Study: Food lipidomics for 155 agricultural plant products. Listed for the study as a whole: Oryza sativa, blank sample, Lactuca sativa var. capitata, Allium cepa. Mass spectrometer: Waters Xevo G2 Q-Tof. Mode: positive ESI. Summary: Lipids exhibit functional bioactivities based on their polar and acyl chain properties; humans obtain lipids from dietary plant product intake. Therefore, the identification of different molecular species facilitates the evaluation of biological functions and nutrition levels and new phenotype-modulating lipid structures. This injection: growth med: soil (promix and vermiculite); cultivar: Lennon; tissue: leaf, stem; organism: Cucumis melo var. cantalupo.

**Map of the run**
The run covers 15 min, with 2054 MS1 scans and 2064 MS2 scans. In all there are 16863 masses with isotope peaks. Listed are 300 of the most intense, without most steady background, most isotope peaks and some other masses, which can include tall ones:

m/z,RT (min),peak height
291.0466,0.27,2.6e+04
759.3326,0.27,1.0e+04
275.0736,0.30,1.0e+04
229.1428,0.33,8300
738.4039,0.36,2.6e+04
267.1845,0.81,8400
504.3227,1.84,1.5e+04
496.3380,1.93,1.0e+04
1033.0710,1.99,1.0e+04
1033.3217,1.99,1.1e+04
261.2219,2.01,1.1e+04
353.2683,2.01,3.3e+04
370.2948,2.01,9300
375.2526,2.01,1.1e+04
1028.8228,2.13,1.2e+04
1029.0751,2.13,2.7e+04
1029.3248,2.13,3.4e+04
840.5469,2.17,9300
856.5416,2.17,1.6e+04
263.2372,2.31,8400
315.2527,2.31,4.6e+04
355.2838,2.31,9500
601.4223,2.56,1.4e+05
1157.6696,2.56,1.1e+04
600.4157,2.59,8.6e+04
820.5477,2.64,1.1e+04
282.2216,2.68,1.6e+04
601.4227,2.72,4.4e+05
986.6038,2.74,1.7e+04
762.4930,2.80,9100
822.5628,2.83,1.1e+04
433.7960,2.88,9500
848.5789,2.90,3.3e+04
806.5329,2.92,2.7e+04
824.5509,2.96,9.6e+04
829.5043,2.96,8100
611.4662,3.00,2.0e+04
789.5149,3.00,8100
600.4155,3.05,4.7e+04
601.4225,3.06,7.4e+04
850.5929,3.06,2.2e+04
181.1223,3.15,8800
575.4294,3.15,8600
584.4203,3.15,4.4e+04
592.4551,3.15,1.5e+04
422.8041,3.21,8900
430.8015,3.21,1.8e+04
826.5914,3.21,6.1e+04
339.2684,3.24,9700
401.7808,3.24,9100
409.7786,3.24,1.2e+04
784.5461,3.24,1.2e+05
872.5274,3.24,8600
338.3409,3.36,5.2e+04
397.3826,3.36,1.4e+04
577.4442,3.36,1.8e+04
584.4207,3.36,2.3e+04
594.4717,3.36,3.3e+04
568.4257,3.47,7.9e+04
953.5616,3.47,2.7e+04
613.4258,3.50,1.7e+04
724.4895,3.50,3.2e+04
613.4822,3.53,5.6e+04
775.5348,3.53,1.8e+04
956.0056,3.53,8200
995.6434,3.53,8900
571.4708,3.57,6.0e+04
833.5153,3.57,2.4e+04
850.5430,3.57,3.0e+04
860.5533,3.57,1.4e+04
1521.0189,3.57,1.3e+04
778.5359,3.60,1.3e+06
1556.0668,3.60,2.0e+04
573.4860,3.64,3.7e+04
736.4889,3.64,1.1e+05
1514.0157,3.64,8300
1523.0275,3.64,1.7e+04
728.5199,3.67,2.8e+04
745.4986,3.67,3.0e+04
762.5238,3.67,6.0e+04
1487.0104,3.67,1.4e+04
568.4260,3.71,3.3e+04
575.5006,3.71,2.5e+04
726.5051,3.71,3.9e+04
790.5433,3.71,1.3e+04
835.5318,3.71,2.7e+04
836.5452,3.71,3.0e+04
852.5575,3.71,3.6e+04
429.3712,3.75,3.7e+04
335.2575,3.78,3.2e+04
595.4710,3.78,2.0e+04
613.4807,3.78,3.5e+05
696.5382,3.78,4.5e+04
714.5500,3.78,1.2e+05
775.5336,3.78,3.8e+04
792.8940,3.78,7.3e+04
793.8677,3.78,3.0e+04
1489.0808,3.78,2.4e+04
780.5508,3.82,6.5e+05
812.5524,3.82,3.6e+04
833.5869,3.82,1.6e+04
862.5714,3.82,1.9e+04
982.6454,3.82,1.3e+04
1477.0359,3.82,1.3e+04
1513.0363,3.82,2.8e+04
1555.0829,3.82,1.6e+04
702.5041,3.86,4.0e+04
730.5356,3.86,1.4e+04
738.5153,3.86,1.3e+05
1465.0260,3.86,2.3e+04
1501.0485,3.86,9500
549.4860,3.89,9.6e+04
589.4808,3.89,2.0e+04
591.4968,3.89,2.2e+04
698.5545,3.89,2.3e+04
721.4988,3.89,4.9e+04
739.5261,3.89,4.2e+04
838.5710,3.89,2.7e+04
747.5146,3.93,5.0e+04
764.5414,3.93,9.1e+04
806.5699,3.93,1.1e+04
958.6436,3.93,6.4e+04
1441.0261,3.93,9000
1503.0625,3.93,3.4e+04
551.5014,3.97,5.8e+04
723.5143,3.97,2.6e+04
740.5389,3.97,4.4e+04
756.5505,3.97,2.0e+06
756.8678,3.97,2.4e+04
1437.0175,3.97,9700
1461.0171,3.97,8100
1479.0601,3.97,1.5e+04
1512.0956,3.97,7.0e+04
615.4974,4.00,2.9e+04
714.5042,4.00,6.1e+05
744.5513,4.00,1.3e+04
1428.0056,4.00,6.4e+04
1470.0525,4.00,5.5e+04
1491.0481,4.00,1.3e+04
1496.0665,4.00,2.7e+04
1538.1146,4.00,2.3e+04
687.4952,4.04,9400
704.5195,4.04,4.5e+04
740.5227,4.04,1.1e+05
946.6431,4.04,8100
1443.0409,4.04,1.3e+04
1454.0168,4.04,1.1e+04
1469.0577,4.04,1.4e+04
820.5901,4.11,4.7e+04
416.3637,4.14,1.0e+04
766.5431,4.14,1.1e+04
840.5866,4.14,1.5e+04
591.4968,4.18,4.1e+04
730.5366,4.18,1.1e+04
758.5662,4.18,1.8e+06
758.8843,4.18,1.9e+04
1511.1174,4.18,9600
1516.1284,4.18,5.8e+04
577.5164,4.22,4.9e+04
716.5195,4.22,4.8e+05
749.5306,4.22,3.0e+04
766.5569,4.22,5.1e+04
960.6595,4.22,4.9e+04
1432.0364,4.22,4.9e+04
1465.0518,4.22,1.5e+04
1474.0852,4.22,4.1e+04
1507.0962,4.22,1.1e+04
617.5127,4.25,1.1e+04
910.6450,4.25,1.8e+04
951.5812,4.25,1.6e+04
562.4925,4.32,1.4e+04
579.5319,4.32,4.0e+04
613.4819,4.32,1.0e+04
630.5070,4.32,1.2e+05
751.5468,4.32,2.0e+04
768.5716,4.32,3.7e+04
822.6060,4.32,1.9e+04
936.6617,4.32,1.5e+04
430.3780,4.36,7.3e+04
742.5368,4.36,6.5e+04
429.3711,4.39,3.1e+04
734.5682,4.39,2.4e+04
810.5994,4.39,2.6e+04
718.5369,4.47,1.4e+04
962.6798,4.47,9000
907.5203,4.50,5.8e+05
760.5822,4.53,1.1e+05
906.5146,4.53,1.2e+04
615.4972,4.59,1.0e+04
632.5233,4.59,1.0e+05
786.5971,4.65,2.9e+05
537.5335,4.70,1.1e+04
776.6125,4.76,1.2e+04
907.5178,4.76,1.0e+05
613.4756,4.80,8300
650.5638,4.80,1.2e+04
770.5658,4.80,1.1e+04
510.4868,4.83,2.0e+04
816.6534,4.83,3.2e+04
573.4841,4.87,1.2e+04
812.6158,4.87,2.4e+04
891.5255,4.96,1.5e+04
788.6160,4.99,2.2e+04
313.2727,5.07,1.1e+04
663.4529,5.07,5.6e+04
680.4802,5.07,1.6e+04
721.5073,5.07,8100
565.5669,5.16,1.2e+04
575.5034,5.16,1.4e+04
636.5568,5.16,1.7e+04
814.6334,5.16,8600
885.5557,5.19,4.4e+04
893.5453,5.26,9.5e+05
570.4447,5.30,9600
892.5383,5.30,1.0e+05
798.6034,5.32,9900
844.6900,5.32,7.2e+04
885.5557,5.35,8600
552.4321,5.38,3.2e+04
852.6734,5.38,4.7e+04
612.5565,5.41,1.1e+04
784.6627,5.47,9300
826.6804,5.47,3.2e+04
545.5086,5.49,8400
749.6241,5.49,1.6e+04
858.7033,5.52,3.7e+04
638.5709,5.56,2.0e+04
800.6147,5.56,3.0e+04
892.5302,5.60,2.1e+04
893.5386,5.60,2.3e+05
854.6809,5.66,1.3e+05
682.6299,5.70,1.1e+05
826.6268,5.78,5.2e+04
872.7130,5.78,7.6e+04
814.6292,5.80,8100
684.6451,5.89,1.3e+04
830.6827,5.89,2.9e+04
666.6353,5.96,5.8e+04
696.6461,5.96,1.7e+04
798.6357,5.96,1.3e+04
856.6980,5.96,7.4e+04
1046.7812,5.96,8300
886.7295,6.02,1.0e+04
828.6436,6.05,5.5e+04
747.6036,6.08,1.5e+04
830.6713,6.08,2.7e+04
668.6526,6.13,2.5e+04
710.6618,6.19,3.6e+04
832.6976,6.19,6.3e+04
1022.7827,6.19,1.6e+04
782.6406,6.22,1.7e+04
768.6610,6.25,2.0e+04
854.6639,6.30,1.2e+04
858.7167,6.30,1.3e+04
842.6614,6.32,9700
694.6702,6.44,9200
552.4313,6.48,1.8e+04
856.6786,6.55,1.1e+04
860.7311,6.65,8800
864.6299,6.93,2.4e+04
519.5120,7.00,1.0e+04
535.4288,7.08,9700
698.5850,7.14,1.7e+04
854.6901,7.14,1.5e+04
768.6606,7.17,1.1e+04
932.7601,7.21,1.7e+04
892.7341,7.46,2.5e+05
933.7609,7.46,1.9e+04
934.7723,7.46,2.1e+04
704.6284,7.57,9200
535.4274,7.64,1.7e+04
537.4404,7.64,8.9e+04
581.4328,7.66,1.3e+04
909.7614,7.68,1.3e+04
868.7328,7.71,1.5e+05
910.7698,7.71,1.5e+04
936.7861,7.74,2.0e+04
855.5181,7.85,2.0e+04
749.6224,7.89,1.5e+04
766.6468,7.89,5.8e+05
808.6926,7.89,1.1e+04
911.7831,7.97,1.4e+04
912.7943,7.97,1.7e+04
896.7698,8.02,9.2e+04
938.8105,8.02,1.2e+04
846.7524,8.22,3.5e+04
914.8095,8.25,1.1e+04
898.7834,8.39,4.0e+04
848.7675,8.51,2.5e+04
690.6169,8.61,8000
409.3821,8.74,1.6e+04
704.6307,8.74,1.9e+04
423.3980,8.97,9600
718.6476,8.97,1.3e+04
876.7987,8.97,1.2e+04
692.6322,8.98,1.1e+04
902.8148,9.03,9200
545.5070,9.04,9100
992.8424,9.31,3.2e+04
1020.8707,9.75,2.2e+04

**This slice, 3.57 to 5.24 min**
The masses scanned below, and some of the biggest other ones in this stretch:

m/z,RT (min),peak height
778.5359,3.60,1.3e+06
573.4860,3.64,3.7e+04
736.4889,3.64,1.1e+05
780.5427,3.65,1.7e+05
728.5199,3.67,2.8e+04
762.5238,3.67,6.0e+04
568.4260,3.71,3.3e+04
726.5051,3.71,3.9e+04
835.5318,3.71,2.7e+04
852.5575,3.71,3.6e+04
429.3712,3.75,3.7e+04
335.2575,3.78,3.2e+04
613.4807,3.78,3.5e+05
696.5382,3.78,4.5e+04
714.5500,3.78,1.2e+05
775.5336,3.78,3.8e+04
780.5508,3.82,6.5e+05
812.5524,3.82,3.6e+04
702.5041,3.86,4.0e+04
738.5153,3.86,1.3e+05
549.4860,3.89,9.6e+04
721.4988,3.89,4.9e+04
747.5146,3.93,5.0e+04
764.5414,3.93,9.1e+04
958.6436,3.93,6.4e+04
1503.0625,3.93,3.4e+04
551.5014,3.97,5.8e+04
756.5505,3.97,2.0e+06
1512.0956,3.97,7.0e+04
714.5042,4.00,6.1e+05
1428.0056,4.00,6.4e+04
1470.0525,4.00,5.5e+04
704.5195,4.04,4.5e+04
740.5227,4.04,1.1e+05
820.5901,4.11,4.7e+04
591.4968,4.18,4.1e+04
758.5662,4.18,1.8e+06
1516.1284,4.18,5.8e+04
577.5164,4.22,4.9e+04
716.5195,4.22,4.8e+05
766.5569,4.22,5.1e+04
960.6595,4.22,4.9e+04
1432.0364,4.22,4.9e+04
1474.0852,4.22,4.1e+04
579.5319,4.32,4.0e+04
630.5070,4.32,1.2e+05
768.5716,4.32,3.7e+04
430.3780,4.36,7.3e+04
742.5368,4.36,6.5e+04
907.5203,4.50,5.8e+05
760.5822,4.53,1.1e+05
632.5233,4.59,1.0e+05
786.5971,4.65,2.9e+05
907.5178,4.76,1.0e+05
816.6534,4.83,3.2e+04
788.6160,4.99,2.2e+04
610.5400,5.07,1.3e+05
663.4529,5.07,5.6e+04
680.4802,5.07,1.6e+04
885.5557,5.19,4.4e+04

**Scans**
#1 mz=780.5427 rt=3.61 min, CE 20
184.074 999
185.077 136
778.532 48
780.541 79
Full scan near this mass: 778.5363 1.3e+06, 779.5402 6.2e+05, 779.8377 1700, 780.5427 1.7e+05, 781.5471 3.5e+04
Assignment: Probably PC 36:6, C44H76NO8P, as [M+H]+. What was isolated is the M+2 isotope of that ion. Confidence 0.76.

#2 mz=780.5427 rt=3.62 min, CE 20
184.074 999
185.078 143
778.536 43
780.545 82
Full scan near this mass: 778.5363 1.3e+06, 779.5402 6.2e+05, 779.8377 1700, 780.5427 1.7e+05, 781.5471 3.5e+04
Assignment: Probably PC 36:6, C44H76NO8P, as [M+H]+. What was isolated is the M+2 isotope of that ion. Confidence 0.77.

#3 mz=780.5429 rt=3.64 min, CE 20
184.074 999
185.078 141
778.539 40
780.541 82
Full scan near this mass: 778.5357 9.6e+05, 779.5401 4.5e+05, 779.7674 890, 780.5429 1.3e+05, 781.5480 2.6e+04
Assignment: Probably PC 36:6, C44H76NO8P, as [M+H]+. What was isolated is the M+2 isotope of that ion. Confidence 0.77.

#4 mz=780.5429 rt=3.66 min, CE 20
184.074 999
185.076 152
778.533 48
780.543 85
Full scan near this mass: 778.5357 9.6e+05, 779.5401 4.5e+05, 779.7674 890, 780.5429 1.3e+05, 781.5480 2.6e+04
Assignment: Probably PC 36:6, C44H76NO8P, as [M+H]+. What was isolated is the M+2 isotope of that ion. Confidence 0.75.

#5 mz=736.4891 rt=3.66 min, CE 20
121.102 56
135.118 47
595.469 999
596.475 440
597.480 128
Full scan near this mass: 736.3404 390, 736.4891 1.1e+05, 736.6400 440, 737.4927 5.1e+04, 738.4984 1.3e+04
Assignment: Level 3: PE 36:6 | C41H70NO8P | [M+H]+.

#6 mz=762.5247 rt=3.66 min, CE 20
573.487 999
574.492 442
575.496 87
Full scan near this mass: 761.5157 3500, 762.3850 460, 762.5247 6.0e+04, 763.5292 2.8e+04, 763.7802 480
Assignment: Ion formula C40H77NO10P+; adduct and structure open. Confidence 0.98. Likely class: Glycerophospholipids.
Annotated peaks:
573.487 C37H65O4+

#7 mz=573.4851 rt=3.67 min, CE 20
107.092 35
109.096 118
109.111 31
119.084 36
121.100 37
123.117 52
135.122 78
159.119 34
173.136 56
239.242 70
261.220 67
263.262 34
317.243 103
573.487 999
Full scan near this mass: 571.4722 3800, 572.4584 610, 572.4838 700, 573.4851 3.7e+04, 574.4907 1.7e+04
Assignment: Elutes with scan 6, which has this ion among its fragments, so it may be a piece formed before the scan. From this scan alone: Best ion formula, uncertain: C37H65O4+. This scan alone may not settle the call.

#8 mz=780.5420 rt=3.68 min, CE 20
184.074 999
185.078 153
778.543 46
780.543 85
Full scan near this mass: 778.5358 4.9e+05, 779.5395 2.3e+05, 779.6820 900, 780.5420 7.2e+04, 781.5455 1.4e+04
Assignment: Probably PC 36:6, C44H76NO8P, as [M+H]+. What was isolated is the M+2 isotope of that ion. Confidence 0.76.

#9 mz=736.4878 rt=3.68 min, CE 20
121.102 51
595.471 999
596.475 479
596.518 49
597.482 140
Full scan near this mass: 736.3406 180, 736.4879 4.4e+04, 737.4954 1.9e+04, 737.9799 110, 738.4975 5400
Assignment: phosphatidylethanolamine; PE 36:6; C41H70NO8P; [M+H]+.

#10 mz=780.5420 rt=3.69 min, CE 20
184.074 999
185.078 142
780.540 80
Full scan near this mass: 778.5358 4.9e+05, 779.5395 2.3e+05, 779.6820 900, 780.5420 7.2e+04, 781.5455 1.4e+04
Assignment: Probably PC 36:6, C44H76NO8P, as [M+H]+. What was isolated is the M+2 isotope of that ion. Confidence 0.76.

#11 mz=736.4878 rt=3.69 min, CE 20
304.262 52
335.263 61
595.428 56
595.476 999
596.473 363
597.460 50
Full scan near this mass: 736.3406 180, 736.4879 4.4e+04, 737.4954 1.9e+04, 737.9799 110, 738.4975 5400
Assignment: phosphatidylethanolamine; PE 36:6; C41H70NO8P; [M+H]+.
Annotated peaks:
304.262 C20H34NO+
595.476 C39H63O4+

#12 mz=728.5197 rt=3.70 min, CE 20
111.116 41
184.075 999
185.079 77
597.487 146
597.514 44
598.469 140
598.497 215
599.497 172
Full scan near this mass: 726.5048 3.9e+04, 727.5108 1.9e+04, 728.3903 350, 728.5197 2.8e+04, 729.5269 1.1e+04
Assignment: Lipid: PC 32:3 (C40H74NO8P, [M+H]+).
Annotated peaks:
111.116 C8H15+
598.497 C35H69NO4P+

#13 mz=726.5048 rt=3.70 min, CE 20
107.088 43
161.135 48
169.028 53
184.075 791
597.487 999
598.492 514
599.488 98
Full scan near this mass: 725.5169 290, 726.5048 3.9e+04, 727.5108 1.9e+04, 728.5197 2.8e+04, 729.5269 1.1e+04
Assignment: Ion formula C40H73NO8P+; adduct and structure open. Confidence 0.98. Likely class: Glycerophospholipids.
Annotated peaks:
598.492 C35H69NO4P+

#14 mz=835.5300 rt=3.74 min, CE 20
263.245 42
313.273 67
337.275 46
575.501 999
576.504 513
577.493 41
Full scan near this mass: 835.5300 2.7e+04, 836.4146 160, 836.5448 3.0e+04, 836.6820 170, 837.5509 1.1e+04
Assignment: A weak lead: PI 34:2, C43H79O13P, [M+H]+. Confidence 0.62.
Annotated peaks:
313.273 C19H37O3+
337.275 C21H37O3+
575.501 C37H67O4+

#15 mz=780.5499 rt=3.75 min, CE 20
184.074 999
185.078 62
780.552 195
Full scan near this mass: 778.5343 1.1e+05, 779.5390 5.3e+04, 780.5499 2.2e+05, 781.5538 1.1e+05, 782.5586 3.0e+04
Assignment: C44H79NO8P+; most likely C44H78NO8P as [M+H]+. No structure assigned. Confidence 1.00. Likely class: Glycerophospholipids.

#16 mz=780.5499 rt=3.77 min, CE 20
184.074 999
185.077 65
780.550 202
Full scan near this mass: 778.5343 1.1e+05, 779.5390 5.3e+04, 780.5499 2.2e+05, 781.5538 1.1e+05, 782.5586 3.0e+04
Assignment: C44H79NO8P+; most likely C44H78NO8P as [M+H]+. No structure assigned. Confidence 0.99. Likely class: Glycerophospholipids.
Annotated peaks:
184.074 C5H15NO4P+
780.550 precursor

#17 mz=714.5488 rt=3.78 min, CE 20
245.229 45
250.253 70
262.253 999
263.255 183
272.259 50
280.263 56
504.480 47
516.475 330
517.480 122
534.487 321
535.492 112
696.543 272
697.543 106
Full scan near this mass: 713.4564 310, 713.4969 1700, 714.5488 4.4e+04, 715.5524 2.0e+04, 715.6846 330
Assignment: A weak lead: HexCer 34:2;O3, C40H75NO9, [M+H]+. Confidence 0.53.
Annotated peaks:
250.253 C17H32N+
262.253 C18H32N+
272.259 C16H34NO2+
280.263 C18H34NO+
504.480 C33H62NO2+
516.475 C34H62NO2+
534.487 C34H64NO3+
696.543 C40H74NO8+ (loss of H2O)

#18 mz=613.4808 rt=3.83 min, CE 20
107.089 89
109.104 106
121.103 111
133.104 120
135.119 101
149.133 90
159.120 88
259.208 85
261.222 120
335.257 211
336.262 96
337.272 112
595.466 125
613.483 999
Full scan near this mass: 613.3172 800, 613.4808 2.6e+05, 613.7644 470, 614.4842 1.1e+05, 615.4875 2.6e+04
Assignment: Ion formula C39H65O5+; adduct and structure open. This scan alone may not settle the call.

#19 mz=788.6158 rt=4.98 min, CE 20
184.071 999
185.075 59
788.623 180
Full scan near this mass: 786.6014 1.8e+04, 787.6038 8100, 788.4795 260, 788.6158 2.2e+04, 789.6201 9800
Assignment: Ion formula C44H87NO8P+; adduct and structure open. This scan alone may not settle the call.

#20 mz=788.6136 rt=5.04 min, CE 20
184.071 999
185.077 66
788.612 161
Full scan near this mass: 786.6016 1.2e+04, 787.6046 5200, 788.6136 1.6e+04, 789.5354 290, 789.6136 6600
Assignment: Ion formula C44H87NO8P+; adduct and structure open. This scan alone may not settle the call.

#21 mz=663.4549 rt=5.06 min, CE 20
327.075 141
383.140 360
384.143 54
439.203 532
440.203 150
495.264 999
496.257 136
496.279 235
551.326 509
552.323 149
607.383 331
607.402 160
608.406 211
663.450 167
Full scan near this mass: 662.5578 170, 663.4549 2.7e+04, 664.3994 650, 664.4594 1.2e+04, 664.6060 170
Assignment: [M+H]+ of C42H63O4P, probably Tris(2,4-di-tert-butylphenyl)phosphate, CC(C)(C)c1ccc(OP(=O)(Oc2ccc(C(C)(C)C)cc2C(C)(C)C)Oc2ccc(C(C)(C)C)cc2C(C)(C)C)c(C(C)(C)C)c1. Confidence 0.83. Likely class: Organic phosphoric acids and derivatives.
Annotated peaks:
383.140 C22H24O4P+
439.203 C26H32O4P+
495.264 C30H40O4P+
551.326 C34H48O4P+
663.450 precursor
Structure candidates for C42H63O4P [M+H]+, most likely first:
0.83 Tris(2,4-di-tert-butylphenyl)phosphate, CC(C)(C)c1ccc(OP(=O)(Oc2ccc(C(C)(C)C)cc2C(C)(C)C)Oc2ccc(C(C)(C)C)cc2C(C)(C)C)c(C(C)(C)C)c1
0.17 not listed

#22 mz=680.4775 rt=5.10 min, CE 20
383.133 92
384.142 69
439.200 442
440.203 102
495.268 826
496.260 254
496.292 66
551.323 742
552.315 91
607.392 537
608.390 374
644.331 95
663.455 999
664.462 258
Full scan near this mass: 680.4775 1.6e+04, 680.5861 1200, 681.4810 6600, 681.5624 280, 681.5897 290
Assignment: Elutes with scan 21, and together they fit one molecule, C42H63O4P, as [M+H]+ there and [M+NH4]+ here. The ion is then C42H67NO4P+.
Annotated peaks:
439.200 C26H32O4P+
495.268 C30H40O4P+
496.260 C29H39NO4P+
607.392 C38H56O4P+ (loss of C4H11N)
608.390 C37H55NO4P+ (loss of C5H12)
663.455 C42H64O4P+ (loss of NH3)

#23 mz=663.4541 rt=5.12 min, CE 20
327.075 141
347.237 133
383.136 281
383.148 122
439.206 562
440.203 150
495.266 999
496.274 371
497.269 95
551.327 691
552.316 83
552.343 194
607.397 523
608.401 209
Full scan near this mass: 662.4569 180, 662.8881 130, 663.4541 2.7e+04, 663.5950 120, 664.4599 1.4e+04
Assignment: [M+H]+ of C42H63O4P, probably Tris(2,4-di-tert-butylphenyl)phosphate, CC(C)(C)c1ccc(OP(=O)(Oc2ccc(C(C)(C)C)cc2C(C)(C)C)Oc2ccc(C(C)(C)C)cc2C(C)(C)C)c(C(C)(C)C)c1. Confidence 0.81. Likely class: Organic phosphoric acids and derivatives.
Annotated peaks:
439.206 C26H32O4P+
495.266 C30H40O4P+
551.327 C34H48O4P+
Structure candidates for C42H63O4P [M+H]+, most likely first:
0.81 Tris(2,4-di-tert-butylphenyl)phosphate, CC(C)(C)c1ccc(OP(=O)(Oc2ccc(C(C)(C)C)cc2C(C)(C)C)Oc2ccc(C(C)(C)C)cc2C(C)(C)C)c(C(C)(C)C)c1
0.19 not listed

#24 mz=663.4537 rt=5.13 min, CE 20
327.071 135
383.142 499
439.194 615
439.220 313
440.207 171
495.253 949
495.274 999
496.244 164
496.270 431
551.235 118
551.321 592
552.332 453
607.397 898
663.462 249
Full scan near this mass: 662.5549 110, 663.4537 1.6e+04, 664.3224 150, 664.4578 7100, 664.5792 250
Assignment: Ion formula C42H64O4P+; adduct and structure open. This scan alone may not settle the call. Some main peaks are unassigned, so the spectrum may be mixed.

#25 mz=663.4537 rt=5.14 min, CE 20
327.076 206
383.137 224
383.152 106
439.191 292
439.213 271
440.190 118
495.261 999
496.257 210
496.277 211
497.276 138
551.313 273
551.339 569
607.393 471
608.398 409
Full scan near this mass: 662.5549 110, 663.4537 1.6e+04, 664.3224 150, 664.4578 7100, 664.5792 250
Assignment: Best ion formula, uncertain: C42H64O4P+. This scan alone may not settle the call.

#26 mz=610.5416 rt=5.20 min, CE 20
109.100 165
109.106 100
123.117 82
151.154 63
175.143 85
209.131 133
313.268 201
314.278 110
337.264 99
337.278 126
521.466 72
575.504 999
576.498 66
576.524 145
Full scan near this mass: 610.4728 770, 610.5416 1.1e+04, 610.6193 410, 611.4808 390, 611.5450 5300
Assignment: Best ion formula, uncertain: C37H72NO5+.
Annotated peaks:
109.100 C8H13+
123.117 C9H15+
209.131 C16H17+
575.504 C37H67O4+ (loss of H2O + NH3)
576.498 C36H66NO4+

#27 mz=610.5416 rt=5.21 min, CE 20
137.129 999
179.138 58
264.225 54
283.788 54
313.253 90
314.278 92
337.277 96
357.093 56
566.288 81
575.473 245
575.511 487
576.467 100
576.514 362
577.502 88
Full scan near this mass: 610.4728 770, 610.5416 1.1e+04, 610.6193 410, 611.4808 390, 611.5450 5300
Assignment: Ion formula C37H72NO5+; adduct and structure open. This scan alone may not settle the call. Some main peaks are unassigned, so the spectrum may be mixed.

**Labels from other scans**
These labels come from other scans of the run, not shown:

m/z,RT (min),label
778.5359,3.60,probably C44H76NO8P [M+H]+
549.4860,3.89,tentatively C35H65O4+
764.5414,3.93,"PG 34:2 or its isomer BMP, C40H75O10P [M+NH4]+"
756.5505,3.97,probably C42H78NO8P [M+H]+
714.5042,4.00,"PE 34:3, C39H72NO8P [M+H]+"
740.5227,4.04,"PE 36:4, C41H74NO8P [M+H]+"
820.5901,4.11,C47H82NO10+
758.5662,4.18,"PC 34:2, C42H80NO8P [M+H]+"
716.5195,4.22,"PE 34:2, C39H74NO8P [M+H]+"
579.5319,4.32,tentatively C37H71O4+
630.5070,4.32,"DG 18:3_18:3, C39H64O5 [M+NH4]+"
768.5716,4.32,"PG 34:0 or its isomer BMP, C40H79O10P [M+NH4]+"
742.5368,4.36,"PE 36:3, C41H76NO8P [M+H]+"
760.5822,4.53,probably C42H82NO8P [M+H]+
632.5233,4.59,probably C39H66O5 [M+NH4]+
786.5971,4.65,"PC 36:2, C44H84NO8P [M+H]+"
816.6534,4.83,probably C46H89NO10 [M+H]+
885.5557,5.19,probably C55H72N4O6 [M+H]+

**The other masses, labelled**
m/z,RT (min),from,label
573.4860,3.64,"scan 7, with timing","C37H65O4+, probably an in-source fragment of the molecule that gives 762.5238 (C40H77NO10P+)"
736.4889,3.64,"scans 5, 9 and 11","PE 36:6, C41H70NO8P [M+H]+"
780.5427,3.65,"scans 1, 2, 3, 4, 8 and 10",perhaps an isotope peak of C44H77NO8P+
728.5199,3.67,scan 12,"PC 32:3, C40H74NO8P [M+H]+"
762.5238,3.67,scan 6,C40H77NO10P+
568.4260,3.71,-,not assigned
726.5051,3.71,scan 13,C40H73NO8P+
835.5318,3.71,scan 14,"tentatively PI 34:2, C43H79O13P [M+H]+"
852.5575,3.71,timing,probably [M+NH4]+ of the molecule that gives 835.5318 (tentatively PI 34:2)
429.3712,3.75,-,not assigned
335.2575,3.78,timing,probably an in-source fragment of the molecule that gives 613.4807 (C39H65O5+)
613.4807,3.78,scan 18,probably C39H65O5+
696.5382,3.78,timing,probably [M+H-H2O]+ of the molecule that gives 714.5500 (tentatively HexCer 34:2;O3)
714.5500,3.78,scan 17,"tentatively HexCer 34:2;O3, C40H75NO9 [M+H]+"
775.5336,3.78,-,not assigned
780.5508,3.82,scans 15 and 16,probably C44H78NO8P [M+H]+
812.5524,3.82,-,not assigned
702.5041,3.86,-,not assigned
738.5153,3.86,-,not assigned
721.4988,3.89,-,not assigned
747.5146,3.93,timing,probably [M+H]+ of the molecule that gives 764.5414 (PG 34:2 or its isomer BMP)
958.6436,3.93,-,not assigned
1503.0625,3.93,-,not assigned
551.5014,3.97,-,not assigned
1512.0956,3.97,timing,probably [2M+H]+ of the molecule that gives 756.5505 (C42H78NO8P)
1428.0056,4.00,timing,probably [2M+H]+ of the molecule that gives 714.5042 (PE 34:3)
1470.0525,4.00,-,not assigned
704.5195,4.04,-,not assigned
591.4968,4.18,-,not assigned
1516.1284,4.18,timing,probably [2M+H]+ of the molecule that gives 758.5662 (PC 34:2)
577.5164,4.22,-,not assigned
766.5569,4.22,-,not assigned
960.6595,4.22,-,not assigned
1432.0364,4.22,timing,probably [2M+H]+ of the molecule that gives 716.5195 (PE 34:2)
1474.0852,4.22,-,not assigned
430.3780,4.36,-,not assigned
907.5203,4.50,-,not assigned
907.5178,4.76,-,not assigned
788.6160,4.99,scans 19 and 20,probably C44H87NO8P+
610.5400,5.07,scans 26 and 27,tentatively C37H72NO5+
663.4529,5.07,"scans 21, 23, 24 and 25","likely Tris(2,4-di-tert-butylphenyl)phosphate, C42H63O4P [M+H]+, usually a lab contaminant"
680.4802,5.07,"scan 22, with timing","probably [M+NH4]+ of the molecule that gives 663.4529 (likely Tris(2,4-di-tert-butylphenyl)phosphate), usually a lab contaminant"

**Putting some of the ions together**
- At 3.71 min, 2 masses probably come from one molecule, tentatively PI 34:2 (C43H79O13P): 835.5318 [M+H]+ and 852.5575 [M+NH4]+.
- At 3.78 min, 2 masses probably come from one molecule, tentatively HexCer 34:2;O3 (C40H75NO9): 714.5500 [M+H]+ and 696.5382 [M+H-H2O]+.
- At 3.93 min, 2 masses probably come from one molecule, PG 34:2 or its isomer BMP (C40H75O10P): 764.5414 [M+NH4]+ and 747.5146 [M+H]+.
- At 3.97 min, 2 masses probably come from one molecule, C42H78NO8P: 756.5505 [M+H]+ and 1512.0956 [2M+H]+.
- At 4.00 min, 2 masses probably come from one molecule, PE 34:3 (C39H72NO8P): 714.5042 [M+H]+ and 1428.0056 [2M+H]+.
- At 4.18 min, 2 masses probably come from one molecule, PC 34:2 (C42H80NO8P): 758.5662 [M+H]+ and 1516.1284 [2M+H]+.
- At 4.22 min, 2 masses probably come from one molecule, PE 34:2 (C39H74NO8P): 716.5195 [M+H]+ and 1432.0364 [2M+H]+.
- At 5.07 min, 2 masses probably come from one molecule, likely Tris(2,4-di-tert-butylphenyl)phosphate (C42H63O4P), usually a lab contaminant: 663.4529 [M+H]+ and 680.4802 [M+NH4]+.